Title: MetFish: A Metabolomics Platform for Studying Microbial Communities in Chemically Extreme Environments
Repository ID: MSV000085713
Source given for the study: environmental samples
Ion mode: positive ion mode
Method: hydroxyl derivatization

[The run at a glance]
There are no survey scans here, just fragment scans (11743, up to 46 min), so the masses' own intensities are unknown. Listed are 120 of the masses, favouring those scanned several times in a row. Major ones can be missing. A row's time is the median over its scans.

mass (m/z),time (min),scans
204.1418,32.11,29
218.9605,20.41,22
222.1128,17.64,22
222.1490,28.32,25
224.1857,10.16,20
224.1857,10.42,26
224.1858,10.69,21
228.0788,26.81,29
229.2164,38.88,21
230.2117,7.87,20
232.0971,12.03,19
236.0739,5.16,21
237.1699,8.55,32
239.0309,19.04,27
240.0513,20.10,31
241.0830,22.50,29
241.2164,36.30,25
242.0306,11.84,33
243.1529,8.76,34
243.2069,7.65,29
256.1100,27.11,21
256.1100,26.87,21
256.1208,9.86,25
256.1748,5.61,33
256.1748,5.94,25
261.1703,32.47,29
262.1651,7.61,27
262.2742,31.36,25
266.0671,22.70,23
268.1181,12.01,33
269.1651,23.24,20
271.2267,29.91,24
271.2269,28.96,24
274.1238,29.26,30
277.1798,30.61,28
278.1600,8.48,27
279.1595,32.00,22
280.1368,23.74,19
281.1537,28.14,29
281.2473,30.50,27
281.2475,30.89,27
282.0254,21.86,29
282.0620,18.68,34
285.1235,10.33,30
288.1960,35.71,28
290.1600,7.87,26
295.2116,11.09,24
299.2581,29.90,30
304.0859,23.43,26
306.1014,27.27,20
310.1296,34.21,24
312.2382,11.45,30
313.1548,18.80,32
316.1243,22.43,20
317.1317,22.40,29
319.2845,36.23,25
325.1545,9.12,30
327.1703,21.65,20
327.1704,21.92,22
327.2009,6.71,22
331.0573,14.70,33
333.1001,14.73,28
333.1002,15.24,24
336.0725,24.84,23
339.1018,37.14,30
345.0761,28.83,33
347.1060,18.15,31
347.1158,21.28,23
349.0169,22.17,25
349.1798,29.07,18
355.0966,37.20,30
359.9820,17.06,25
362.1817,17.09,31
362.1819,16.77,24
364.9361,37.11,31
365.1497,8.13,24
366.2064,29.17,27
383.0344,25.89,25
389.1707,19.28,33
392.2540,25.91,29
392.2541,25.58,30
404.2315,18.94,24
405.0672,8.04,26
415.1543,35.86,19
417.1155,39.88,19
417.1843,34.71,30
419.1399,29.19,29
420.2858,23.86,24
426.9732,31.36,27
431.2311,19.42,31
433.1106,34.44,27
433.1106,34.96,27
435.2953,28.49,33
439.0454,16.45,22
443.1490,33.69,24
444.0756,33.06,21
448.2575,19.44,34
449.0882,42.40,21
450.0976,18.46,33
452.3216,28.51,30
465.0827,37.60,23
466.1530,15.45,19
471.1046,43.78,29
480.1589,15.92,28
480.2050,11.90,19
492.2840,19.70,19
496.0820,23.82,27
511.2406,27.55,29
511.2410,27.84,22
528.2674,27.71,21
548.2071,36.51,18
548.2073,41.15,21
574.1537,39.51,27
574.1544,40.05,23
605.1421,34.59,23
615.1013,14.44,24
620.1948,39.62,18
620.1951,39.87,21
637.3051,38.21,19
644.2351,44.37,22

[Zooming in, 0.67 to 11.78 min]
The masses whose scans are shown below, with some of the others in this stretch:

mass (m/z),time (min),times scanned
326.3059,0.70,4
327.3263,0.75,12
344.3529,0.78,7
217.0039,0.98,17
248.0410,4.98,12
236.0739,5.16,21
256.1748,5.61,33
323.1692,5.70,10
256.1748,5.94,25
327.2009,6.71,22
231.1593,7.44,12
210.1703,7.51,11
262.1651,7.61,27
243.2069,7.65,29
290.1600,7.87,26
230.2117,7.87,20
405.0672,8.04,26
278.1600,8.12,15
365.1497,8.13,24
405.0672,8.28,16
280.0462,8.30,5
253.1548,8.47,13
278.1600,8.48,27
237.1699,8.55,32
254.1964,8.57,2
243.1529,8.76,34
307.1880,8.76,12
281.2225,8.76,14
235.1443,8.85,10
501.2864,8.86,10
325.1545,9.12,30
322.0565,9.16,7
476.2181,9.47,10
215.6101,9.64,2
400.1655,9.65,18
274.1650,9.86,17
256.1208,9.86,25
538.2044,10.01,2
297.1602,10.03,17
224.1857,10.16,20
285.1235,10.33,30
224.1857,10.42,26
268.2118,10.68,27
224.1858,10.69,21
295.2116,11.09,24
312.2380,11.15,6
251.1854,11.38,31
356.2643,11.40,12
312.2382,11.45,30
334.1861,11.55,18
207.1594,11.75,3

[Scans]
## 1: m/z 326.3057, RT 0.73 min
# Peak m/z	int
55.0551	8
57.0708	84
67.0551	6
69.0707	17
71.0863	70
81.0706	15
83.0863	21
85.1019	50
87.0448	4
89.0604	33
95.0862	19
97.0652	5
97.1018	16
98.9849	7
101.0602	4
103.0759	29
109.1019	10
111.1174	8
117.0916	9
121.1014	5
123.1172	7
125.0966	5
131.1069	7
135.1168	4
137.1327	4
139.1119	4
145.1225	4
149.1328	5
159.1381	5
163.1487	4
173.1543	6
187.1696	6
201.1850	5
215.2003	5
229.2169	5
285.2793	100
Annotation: Ion formula C20H40NO2+; adduct and structure open. Estimated probability 0.99.
Peak assignments: 55.0551 C4H7+ | 57.0708 C4H9+ | 67.0551 C5H7+ | 69.0707 C5H9+ | 71.0863 C5H11+ | 81.0706 C6H9+ | 83.0863 C6H11+ | 85.1019 C6H13+ | 95.0862 C7H11+ | 97.0652 C6H9O+ | 97.1018 C7H13+ | 101.0602 C5H9O2+ | 103.0759 C5H11O2+ | 109.1019 C8H13+ | 111.1174 C8H15+ | 117.0916 C6H13O2+ | 121.1014 C9H13+ | 123.1172 C9H15+ | 125.0966 C8H13O+ | 131.1069 C7H15O2+ (loss of C13H25N) | 139.1119 C9H15O+ (loss of C11H25NO) | 145.1225 C8H17O2+ (loss of C12H23N) | 149.1328 C11H17+ | 159.1381 C9H19O2+ (loss of C11H21N) | 173.1543 C10H21O2+ (loss of C10H19N) | 187.1696 C11H23O2+ (loss of C9H17N) | 201.1850 C12H25O2+ (loss of C8H15N) | 229.2169 C14H29O2+ (loss of C6H11N) | 285.2793 C18H37O2+ (loss of C2H3N)

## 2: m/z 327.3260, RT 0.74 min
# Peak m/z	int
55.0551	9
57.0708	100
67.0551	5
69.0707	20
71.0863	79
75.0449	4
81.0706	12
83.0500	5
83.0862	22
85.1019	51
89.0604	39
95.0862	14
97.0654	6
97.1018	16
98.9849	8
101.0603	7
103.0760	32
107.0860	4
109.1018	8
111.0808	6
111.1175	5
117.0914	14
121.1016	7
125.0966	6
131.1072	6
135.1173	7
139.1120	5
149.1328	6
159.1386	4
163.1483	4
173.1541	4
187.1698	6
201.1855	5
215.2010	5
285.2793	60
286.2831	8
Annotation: Likely formula C21H42O2 ([M+H]+, ion C21H43O2+). Estimated probability 0.99. Likely class: Fatty Acyls.
Peak assignments: 55.0551 C4H7+ | 57.0708 C4H9+ | 67.0551 C5H7+ | 69.0707 C5H9+ | 71.0863 C5H11+ | 81.0706 C6H9+ | 83.0500 C5H7O+ | 83.0862 C6H11+ | 85.1019 C6H13+ | 95.0862 C7H11+ | 97.0654 C6H9O+ | 97.1018 C7H13+ | 101.0603 C5H9O2+ | 103.0760 C5H11O2+ | 109.1018 C8H13+ | 111.0808 C7H11O+ | 111.1175 C8H15+ | 117.0914 C6H13O2+ | 121.1016 C9H13+ | 125.0966 C8H13O+ | 131.1072 C7H15O2+ (loss of C14H28) | 135.1173 C10H15+ | 139.1120 C9H15O+ | 149.1328 C11H17+ | 159.1386 C9H19O2+ (loss of C12H24) | 163.1483 C12H19+ | 173.1541 C10H21O2+ (loss of C11H22) | 187.1698 C11H23O2+ (loss of C10H20) | 201.1855 C12H25O2+ (loss of C9H18) | 215.2010 C13H27O2+ (loss of C8H16) | 285.2793 C18H37O2+ (loss of C3H6)

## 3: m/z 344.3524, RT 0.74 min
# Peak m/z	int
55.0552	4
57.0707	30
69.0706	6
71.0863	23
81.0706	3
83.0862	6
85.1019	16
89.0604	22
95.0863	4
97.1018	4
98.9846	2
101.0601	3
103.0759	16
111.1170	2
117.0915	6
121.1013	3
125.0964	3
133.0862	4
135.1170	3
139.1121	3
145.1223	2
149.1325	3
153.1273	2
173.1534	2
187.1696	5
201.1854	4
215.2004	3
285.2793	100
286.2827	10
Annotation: Elutes with scan 2, and the two masses fit one molecule, C21H42O2, as [M+H]+ there and [M+NH4]+ here. That would make the ion C21H46NO2+.
Peak assignments: 57.0707 C4H9+ | 69.0706 C5H9+ | 71.0863 C5H11+ | 83.0862 C6H11+ | 85.1019 C6H13+ | 97.1018 C7H13+ | 103.0759 C5H11O2+ | 117.0915 C6H13O2+ | 187.1696 C11H23O2+ (loss of C10H23N) | 285.2793 C18H37O2+ (loss of C3H9N)

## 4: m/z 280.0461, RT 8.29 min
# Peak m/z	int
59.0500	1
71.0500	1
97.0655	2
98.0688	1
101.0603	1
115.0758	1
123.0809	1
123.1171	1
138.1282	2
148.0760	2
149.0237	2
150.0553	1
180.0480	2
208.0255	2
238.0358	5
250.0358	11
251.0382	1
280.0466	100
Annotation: Losses from the precursor: CH2O to 250.0358, C2H2O to 238.0358. Small ions: 71.0500 C4H7O+, 59.0500 C3H7O+. Tentative formulas, best first: C12H10NO7+, score 0.15. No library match.

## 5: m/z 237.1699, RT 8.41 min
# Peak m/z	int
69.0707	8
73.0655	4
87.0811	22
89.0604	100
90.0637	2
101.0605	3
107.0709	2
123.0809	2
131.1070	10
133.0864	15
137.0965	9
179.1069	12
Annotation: [M+H]+ of C11H24O5; best candidate, uncertain: 2-[2-[2-(2-propoxyethoxy)ethoxy]ethoxy]ethanol, CCCOCCOCCOCCOCCO. Estimated probability 0.68. Likely class: Organooxygen compounds.
Peak assignments: 69.0707 C5H9+ | 87.0811 C5H11O+ (loss of C6H14O4) | 89.0604 C4H9O2+ (loss of C7H16O3) | 131.1070 C7H15O2+ (loss of C4H10O3) | 133.0864 C6H13O3+ (loss of C5H12O2) | 137.0965 C9H13O+
Candidates for C11H24O5 [M+H]+, with the chance of each: 2-[2-[2-(2-propoxyethoxy)ethoxy]ethoxy]ethanol, CCCOCCOCCOCCOCCO (68%) | not listed (32%)

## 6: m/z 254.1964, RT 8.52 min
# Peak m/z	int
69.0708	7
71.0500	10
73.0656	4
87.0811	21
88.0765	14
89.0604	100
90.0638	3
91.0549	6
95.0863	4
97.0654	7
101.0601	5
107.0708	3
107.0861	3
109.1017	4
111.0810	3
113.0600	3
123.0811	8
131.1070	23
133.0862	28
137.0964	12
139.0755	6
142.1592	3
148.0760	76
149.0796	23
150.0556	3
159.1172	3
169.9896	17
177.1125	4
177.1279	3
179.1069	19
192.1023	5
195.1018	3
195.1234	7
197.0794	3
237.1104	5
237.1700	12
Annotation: Elutes with scan 5, and the two masses fit one molecule, C11H24O5, as [M+H]+ there and [M+NH4]+ here. Tentatively 2-[2-[2-(2-propoxyethoxy)ethoxy]ethoxy]ethanol, CCCOCCOCCOCCOCCO or a related isomer (C11H24O5, [M+NH4]+). Estimated probability 0.51.
Peak assignments: 69.0708 C5H9+ | 71.0500 C4H7O+ | 73.0656 C4H9O+ | 87.0811 C5H11O+ | 89.0604 C4H9O2+ | 91.0549 C7H7+ | 97.0654 C6H9O+ | 101.0601 C5H9O2+ | 123.0811 C8H11O+ | 131.1070 C7H15O2+ | 133.0862 C6H13O3+ | 137.0964 C9H13O+ | 139.0755 C8H11O2+ | 195.1234 C8H19O5+ (loss of C3H9N) | 237.1700 C11H25O5+ (loss of NH3)
Candidates for C11H24O5 [M+NH4]+, with the chance of each: 2-[2-[2-(2-propoxyethoxy)ethoxy]ethoxy]ethanol, CCCOCCOCCOCCOCCO (28%) | not listed (72%)

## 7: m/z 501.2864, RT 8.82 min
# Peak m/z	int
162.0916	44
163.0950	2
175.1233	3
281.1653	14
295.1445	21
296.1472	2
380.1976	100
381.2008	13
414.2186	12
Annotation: Likely formula C30H36N4O3 ([M+H]+, ion C30H37N4O3+). Estimated probability 0.70.
Peak assignments: 162.0916 C10H12NO+ | 281.1653 C18H21N2O+ | 380.1976 C22H26N3O3+ (loss of C8H11N) | 414.2186 C26H28N3O2+ (loss of C4H9NO)

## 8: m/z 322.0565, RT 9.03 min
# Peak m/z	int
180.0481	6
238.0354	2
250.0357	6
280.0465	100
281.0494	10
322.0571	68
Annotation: Losses from the precursor: C2H2O to 280.0465. Tentative formulas, best first: C14H12NO8+, score 0.39. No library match.

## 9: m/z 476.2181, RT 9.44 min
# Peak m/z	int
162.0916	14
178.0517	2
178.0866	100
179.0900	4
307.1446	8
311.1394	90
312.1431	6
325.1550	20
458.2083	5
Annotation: Likely formula C27H29N3O5 ([M+H]+, ion C27H30N3O5+). Estimated probability 0.89.
Peak assignments: 162.0916 C10H12NO+ | 178.0866 C10H12NO2+ | 307.1446 C19H19N2O2+ (loss of C8H11NO3) | 458.2083 C27H28N3O4+ (loss of H2O)

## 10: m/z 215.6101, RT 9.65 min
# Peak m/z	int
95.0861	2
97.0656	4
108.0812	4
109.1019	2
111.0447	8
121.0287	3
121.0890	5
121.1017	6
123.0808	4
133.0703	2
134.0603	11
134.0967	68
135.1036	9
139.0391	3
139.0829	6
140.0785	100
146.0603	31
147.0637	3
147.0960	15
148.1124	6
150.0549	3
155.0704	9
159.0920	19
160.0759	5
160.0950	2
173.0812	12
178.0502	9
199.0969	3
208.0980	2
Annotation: No formula scored well. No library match.

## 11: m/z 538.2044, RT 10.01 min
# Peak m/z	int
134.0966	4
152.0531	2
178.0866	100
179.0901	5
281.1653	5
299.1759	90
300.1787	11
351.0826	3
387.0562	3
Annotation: Tentative formulas, best first: C25H36N3O6S2+, score 0.19. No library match.

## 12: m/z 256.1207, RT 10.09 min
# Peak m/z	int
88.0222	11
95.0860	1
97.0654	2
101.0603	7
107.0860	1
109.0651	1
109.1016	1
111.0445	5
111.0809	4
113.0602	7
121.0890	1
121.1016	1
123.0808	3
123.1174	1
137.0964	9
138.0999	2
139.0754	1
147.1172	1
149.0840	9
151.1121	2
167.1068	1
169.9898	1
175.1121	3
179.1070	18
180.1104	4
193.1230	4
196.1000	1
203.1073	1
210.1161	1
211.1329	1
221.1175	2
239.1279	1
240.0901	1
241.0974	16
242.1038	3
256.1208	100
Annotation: Small ions: 151.1121 C10H15O+, 147.1172 C11H15+, 137.0964 C9H13O+, 123.1174 C9H15+, 123.0808 C8H11O+, 121.1016 C9H13+, 111.0809 C7H11O+, 109.0651 C7H9O+, 107.0860 C8H11+, 97.0654 C6H9O+, 95.0860 C7H11+. No formula scored well. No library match.

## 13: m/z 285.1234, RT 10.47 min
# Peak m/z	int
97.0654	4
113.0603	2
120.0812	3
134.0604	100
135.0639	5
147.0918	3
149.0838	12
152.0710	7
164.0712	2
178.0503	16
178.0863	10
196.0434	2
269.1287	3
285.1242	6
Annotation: Likely formula C16H16N2O3 ([M+H]+, ion C16H17N2O3+). Estimated probability 0.85.
Peak assignments: 97.0654 C6H9O+ (loss of C10H8N2O2) | 134.0604 C8H8NO+ (loss of C8H9NO2) | 149.0838 C9H11NO+• | 152.0710 C8H10NO2+ (loss of C8H7NO) | 178.0503 C9H8NO3+ (loss of C7H9N) | 178.0863 C10H12NO2+ (loss of C6H5NO) | 285.1242 C16H17N2O3+ precursor
Candidates for C16H16N2O3 [M+H]+, with the chance of each: [2-(methylamino)benzoyl] 2-(methylamino)benzoate, CNc1ccccc1C(=O)OC(=O)c1ccccc1NC (16%) | not listed (84%)

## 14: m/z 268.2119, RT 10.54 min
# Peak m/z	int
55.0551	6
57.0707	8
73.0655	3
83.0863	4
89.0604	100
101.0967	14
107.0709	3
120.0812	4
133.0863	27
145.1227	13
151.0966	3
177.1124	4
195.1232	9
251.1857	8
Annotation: [M+NH4]+ of C12H26O5, probably Tetraethyleneglycol monobutyl ether, CCCCOCCOCCOCCOCCO. Estimated probability 0.90. Likely class: Organooxygen compounds.
Peak assignments: 55.0551 C4H7+ | 57.0707 C4H9+ | 89.0604 C4H9O2+ | 101.0967 C6H13O+ | 133.0863 C6H13O3+ | 145.1227 C8H17O2+ | 195.1232 C8H19O5+ (loss of C4H11N) | 251.1857 C12H27O5+ (loss of NH3)
Candidates for C12H26O5 [M+NH4]+, with the chance of each: Tetraethyleneglycol monobutyl ether, CCCCOCCOCCOCCOCCO (90%) | not listed (10%)

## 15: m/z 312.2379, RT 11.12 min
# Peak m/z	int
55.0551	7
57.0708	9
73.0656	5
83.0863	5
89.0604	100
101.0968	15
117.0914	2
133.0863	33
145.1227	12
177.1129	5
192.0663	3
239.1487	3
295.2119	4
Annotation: [M+NH4]+ of C14H30O6, probably 2-[2-[2-[2-(2-butoxyethoxy)ethoxy]ethoxy]ethoxy]ethanol, CCCCOCCOCCOCCOCCOCCO. Estimated probability 0.75.
Peak assignments: 55.0551 C4H7+ | 57.0708 C4H9+ | 73.0656 C4H9O+ | 83.0863 C6H11+ | 89.0604 C4H9O2+ | 101.0968 C6H13O+ | 133.0863 C6H13O3+ | 145.1227 C8H17O2+
Candidates for C14H30O6 [M+NH4]+, with the chance of each: 2-[2-[2-[2-(2-butoxyethoxy)ethoxy]ethoxy]ethoxy]ethanol, CCCCOCCOCCOCCOCCOCCO (75%) | not listed (25%)

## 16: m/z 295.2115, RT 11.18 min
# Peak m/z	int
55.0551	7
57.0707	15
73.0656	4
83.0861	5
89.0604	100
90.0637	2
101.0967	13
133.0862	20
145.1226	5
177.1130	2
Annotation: Elutes with scan 15, and together they fit one molecule, C14H30O6, as [M+NH4]+ there and [M+H]+ here. Tentatively 2-[2-[2-[2-(2-butoxyethoxy)ethoxy]ethoxy]ethoxy]ethanol, CCCCOCCOCCOCCOCCOCCO or a related isomer (C14H30O6, [M+H]+). Estimated probability 0.52.
Peak assignments: 55.0551 C4H7+ | 57.0707 C4H9+ | 73.0656 C4H9O+ | 83.0861 C6H11+ | 89.0604 C4H9O2+ | 101.0967 C6H13O+ (loss of C8H18O5) | 133.0862 C6H13O3+ (loss of C8H18O3) | 145.1226 C8H17O2+ (loss of C6H14O4)
Candidates for C14H30O6 [M+H]+, with the chance of each: 2-[2-[2-[2-(2-butoxyethoxy)ethoxy]ethoxy]ethoxy]ethanol, CCCCOCCOCCOCCOCCOCCO (48%) | not listed (52%)

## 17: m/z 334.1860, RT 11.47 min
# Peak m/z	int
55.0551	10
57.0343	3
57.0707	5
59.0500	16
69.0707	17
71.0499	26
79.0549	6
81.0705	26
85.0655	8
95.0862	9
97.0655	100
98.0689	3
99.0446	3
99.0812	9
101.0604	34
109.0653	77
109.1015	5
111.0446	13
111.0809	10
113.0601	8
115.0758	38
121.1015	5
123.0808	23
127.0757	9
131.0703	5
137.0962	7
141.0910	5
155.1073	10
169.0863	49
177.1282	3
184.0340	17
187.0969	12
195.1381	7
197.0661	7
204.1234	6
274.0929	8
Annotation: Likely formula C15H24O7 ([M+NH4]+, ion C15H28NO7+). Estimated probability 0.82.
Peak assignments: 55.0551 C4H7+ | 57.0707 C4H9+ | 59.0500 C3H7O+ | 69.0707 C5H9+ | 71.0499 C4H7O+ | 79.0549 C6H7+ | 81.0705 C6H9+ | 85.0655 C5H9O+ | 95.0862 C7H11+ | 97.0655 C6H9O+ | 99.0812 C6H11O+ | 101.0604 C5H9O2+ | 109.0653 C7H9O+ | 109.1015 C8H13+ | 111.0446 C6H7O2+ | 111.0809 C7H11O+ | 113.0601 C6H9O2+ | 115.0758 C6H11O2+ | 121.1015 C9H13+ | 123.0808 C8H11O+ | 127.0757 C7H11O2+ | 131.0703 C6H11O3+ | 137.0962 C9H13O+ (loss of C6H15NO6) | 141.0910 C8H13O2+ (loss of C7H15NO5) | 155.1073 C9H15O2+ (loss of C6H13NO5) | 169.0863 C9H13O3+ (loss of C6H15NO4) | 187.0969 C9H15O4+ (loss of C6H13NO3) | 195.1381 C12H19O2+ (loss of C3H9NO5) | 197.0661 C6H13O7+ (loss of C9H15N) | 204.1234 C9H18NO4+ (loss of C6H10O3)

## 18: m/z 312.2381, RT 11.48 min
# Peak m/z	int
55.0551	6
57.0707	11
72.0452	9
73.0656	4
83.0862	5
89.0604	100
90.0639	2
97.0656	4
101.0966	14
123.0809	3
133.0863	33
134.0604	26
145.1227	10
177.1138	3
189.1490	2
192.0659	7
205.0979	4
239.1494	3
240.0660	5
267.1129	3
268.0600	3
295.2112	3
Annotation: Tentatively 2-[2-[2-[2-(2-butoxyethoxy)ethoxy]ethoxy]ethoxy]ethanol, CCCCOCCOCCOCCOCCOCCO or a related isomer (C14H30O6, [M+NH4]+). Estimated probability 0.52. Likely class: Organooxygen compounds.
Peak assignments: 55.0551 C4H7+ | 57.0707 C4H9+ | 73.0656 C4H9O+ | 83.0862 C6H11+ | 89.0604 C4H9O2+ | 101.0966 C6H13O+ | 133.0863 C6H13O3+ | 145.1227 C8H17O2+
Candidates for C14H30O6 [M+NH4]+, with the chance of each: 2-[2-[2-[2-(2-butoxyethoxy)ethoxy]ethoxy]ethoxy]ethanol, CCCCOCCOCCOCCOCCOCCO (40%) | not listed (60%)

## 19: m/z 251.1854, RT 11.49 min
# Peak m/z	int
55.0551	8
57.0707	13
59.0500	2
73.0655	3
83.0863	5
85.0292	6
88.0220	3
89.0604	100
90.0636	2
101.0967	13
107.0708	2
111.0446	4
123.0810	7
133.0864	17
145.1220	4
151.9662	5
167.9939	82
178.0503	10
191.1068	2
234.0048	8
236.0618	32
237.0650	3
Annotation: [M+H]+ of C12H26O5; best candidate, uncertain: Tetraethyleneglycol monobutyl ether, CCCCOCCOCCOCCOCCO. Estimated probability 0.67.
Peak assignments: 55.0551 C4H7+ | 57.0707 C4H9+ (loss of C8H18O5) | 83.0863 C6H11+ | 85.0292 C4H5O2+ | 89.0604 C4H9O2+ (loss of C8H18O3) | 101.0967 C6H13O+ (loss of C6H14O4) | 111.0446 C6H7O2+ | 123.0810 C8H11O+ | 133.0864 C6H13O3+ (loss of C6H14O2)
Candidates for C12H26O5 [M+H]+, with the chance of each: Tetraethyleneglycol monobutyl ether, CCCCOCCOCCOCCOCCO (67%) | not listed (33%)

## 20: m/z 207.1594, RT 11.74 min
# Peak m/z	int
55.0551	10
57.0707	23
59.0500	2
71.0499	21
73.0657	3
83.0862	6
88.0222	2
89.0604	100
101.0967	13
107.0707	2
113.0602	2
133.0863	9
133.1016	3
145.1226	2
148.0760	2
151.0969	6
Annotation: Tentatively Triethylene glycol monobutyl ether, CCCCOCCOCCOCCO or a related isomer (C10H22O4, [M+H]+). Estimated probability 0.69.
Peak assignments: 55.0551 C4H7+ | 57.0707 C4H9+ (loss of C6H14O4) | 71.0499 C4H7O+ | 83.0862 C6H11+ | 89.0604 C4H9O2+ (loss of C6H14O2) | 101.0967 C6H13O+ (loss of C4H10O3) | 133.0863 C6H13O3+ (loss of C4H10O) | 151.0969 C6H15O4+ (loss of C4H8)
Candidates for C10H22O4 [M+H]+, with the chance of each: Triethylene glycol monobutyl ether, CCCCOCCOCCOCCO (36%) | not listed (64%)

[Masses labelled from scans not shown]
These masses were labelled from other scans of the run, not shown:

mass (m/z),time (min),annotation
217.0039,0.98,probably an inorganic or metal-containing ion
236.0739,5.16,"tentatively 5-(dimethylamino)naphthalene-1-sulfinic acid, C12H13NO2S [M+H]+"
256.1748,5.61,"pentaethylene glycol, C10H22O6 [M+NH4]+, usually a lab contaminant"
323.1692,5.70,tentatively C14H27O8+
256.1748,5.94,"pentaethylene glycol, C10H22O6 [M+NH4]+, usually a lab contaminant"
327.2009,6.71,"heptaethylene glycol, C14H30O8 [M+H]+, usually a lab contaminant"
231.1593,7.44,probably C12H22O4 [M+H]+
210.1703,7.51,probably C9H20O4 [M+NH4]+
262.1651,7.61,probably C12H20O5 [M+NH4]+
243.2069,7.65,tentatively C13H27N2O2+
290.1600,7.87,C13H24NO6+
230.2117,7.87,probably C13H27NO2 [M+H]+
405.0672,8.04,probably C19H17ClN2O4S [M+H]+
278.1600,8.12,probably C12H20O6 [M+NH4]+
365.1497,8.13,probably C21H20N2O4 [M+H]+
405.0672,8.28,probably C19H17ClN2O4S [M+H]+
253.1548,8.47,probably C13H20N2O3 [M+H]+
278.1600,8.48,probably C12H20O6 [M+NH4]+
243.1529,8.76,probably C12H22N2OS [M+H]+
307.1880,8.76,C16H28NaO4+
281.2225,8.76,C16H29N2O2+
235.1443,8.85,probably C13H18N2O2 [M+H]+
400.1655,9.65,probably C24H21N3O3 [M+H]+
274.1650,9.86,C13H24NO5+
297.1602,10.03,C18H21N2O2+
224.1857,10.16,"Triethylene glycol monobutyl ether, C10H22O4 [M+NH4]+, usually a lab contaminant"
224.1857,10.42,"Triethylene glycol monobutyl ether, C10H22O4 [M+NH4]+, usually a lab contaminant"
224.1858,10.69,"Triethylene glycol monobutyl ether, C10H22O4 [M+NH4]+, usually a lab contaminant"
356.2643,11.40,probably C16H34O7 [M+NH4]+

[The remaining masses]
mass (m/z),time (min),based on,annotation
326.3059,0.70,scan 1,C20H40NO2+
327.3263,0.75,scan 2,probably C21H42O2 [M+H]+
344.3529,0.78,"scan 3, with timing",probably [M+NH4]+ of the molecule that gives 327.3263 (C21H42O2)
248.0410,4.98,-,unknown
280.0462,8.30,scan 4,unknown
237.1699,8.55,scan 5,"tentatively 2-[2-[2-(2-propoxyethoxy)ethoxy]ethoxy]ethanol, C11H24O5 [M+H]+, usually a lab contaminant"
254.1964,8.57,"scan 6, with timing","probably [M+NH4]+ of the molecule that gives 237.1699 (C11H24O5), usually a lab contaminant"
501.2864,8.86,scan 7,probably C30H36N4O3 [M+H]+
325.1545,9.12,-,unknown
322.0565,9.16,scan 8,unknown
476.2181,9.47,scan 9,probably C27H29N3O5 [M+H]+
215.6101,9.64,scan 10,unknown
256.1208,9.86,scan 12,unknown
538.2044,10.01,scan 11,unknown
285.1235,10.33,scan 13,probably C16H16N2O3 [M+H]+
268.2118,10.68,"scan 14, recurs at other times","likely Tetraethyleneglycol monobutyl ether, C12H26O5 [M+NH4]+, usually a lab contaminant (perhaps background, or a peak's tail)"
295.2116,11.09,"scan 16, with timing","probably [M+H]+ of the molecule that gives 312.2380 (C14H30O6), usually a lab contaminant"
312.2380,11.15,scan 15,"likely 2-[2-[2-[2-(2-butoxyethoxy)ethoxy]ethoxy]ethoxy]ethanol, C14H30O6 [M+NH4]+, usually a lab contaminant"
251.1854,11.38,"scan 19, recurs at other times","tentatively Tetraethyleneglycol monobutyl ether, C12H26O5 [M+H]+, usually a lab contaminant (perhaps background, or a peak's tail)"
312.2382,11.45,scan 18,"tentatively 2-[2-[2-[2-(2-butoxyethoxy)ethoxy]ethoxy]ethoxy]ethanol or an isomer, C14H30O6 [M+NH4]+, usually a lab contaminant"
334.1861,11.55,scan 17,probably C15H24O7 [M+NH4]+
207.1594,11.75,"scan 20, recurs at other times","tentatively Triethylene glycol monobutyl ether or an isomer, C10H22O4 [M+H]+, usually a lab contaminant (perhaps background, or a peak's tail)"

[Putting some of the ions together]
- At 0.75 min, 2 masses probably come from one molecule, C21H42O2: 327.3263 [M+H]+ and 344.3529 [M+NH4]+.
- At 8.55 min, 2 masses probably come from one molecule, tentatively 2-[2-[2-(2-propoxyethoxy)ethoxy]ethoxy]ethanol (C11H24O5), usually a lab contaminant: 237.1699 [M+H]+ and 254.1964 [M+NH4]+.
- At 11.15 min, 2 masses probably come from one molecule, likely 2-[2-[2-[2-(2-butoxyethoxy)ethoxy]ethoxy]ethoxy]ethanol (C14H30O6), usually a lab contaminant: 312.2380 [M+NH4]+ and 295.2116 [M+H]+.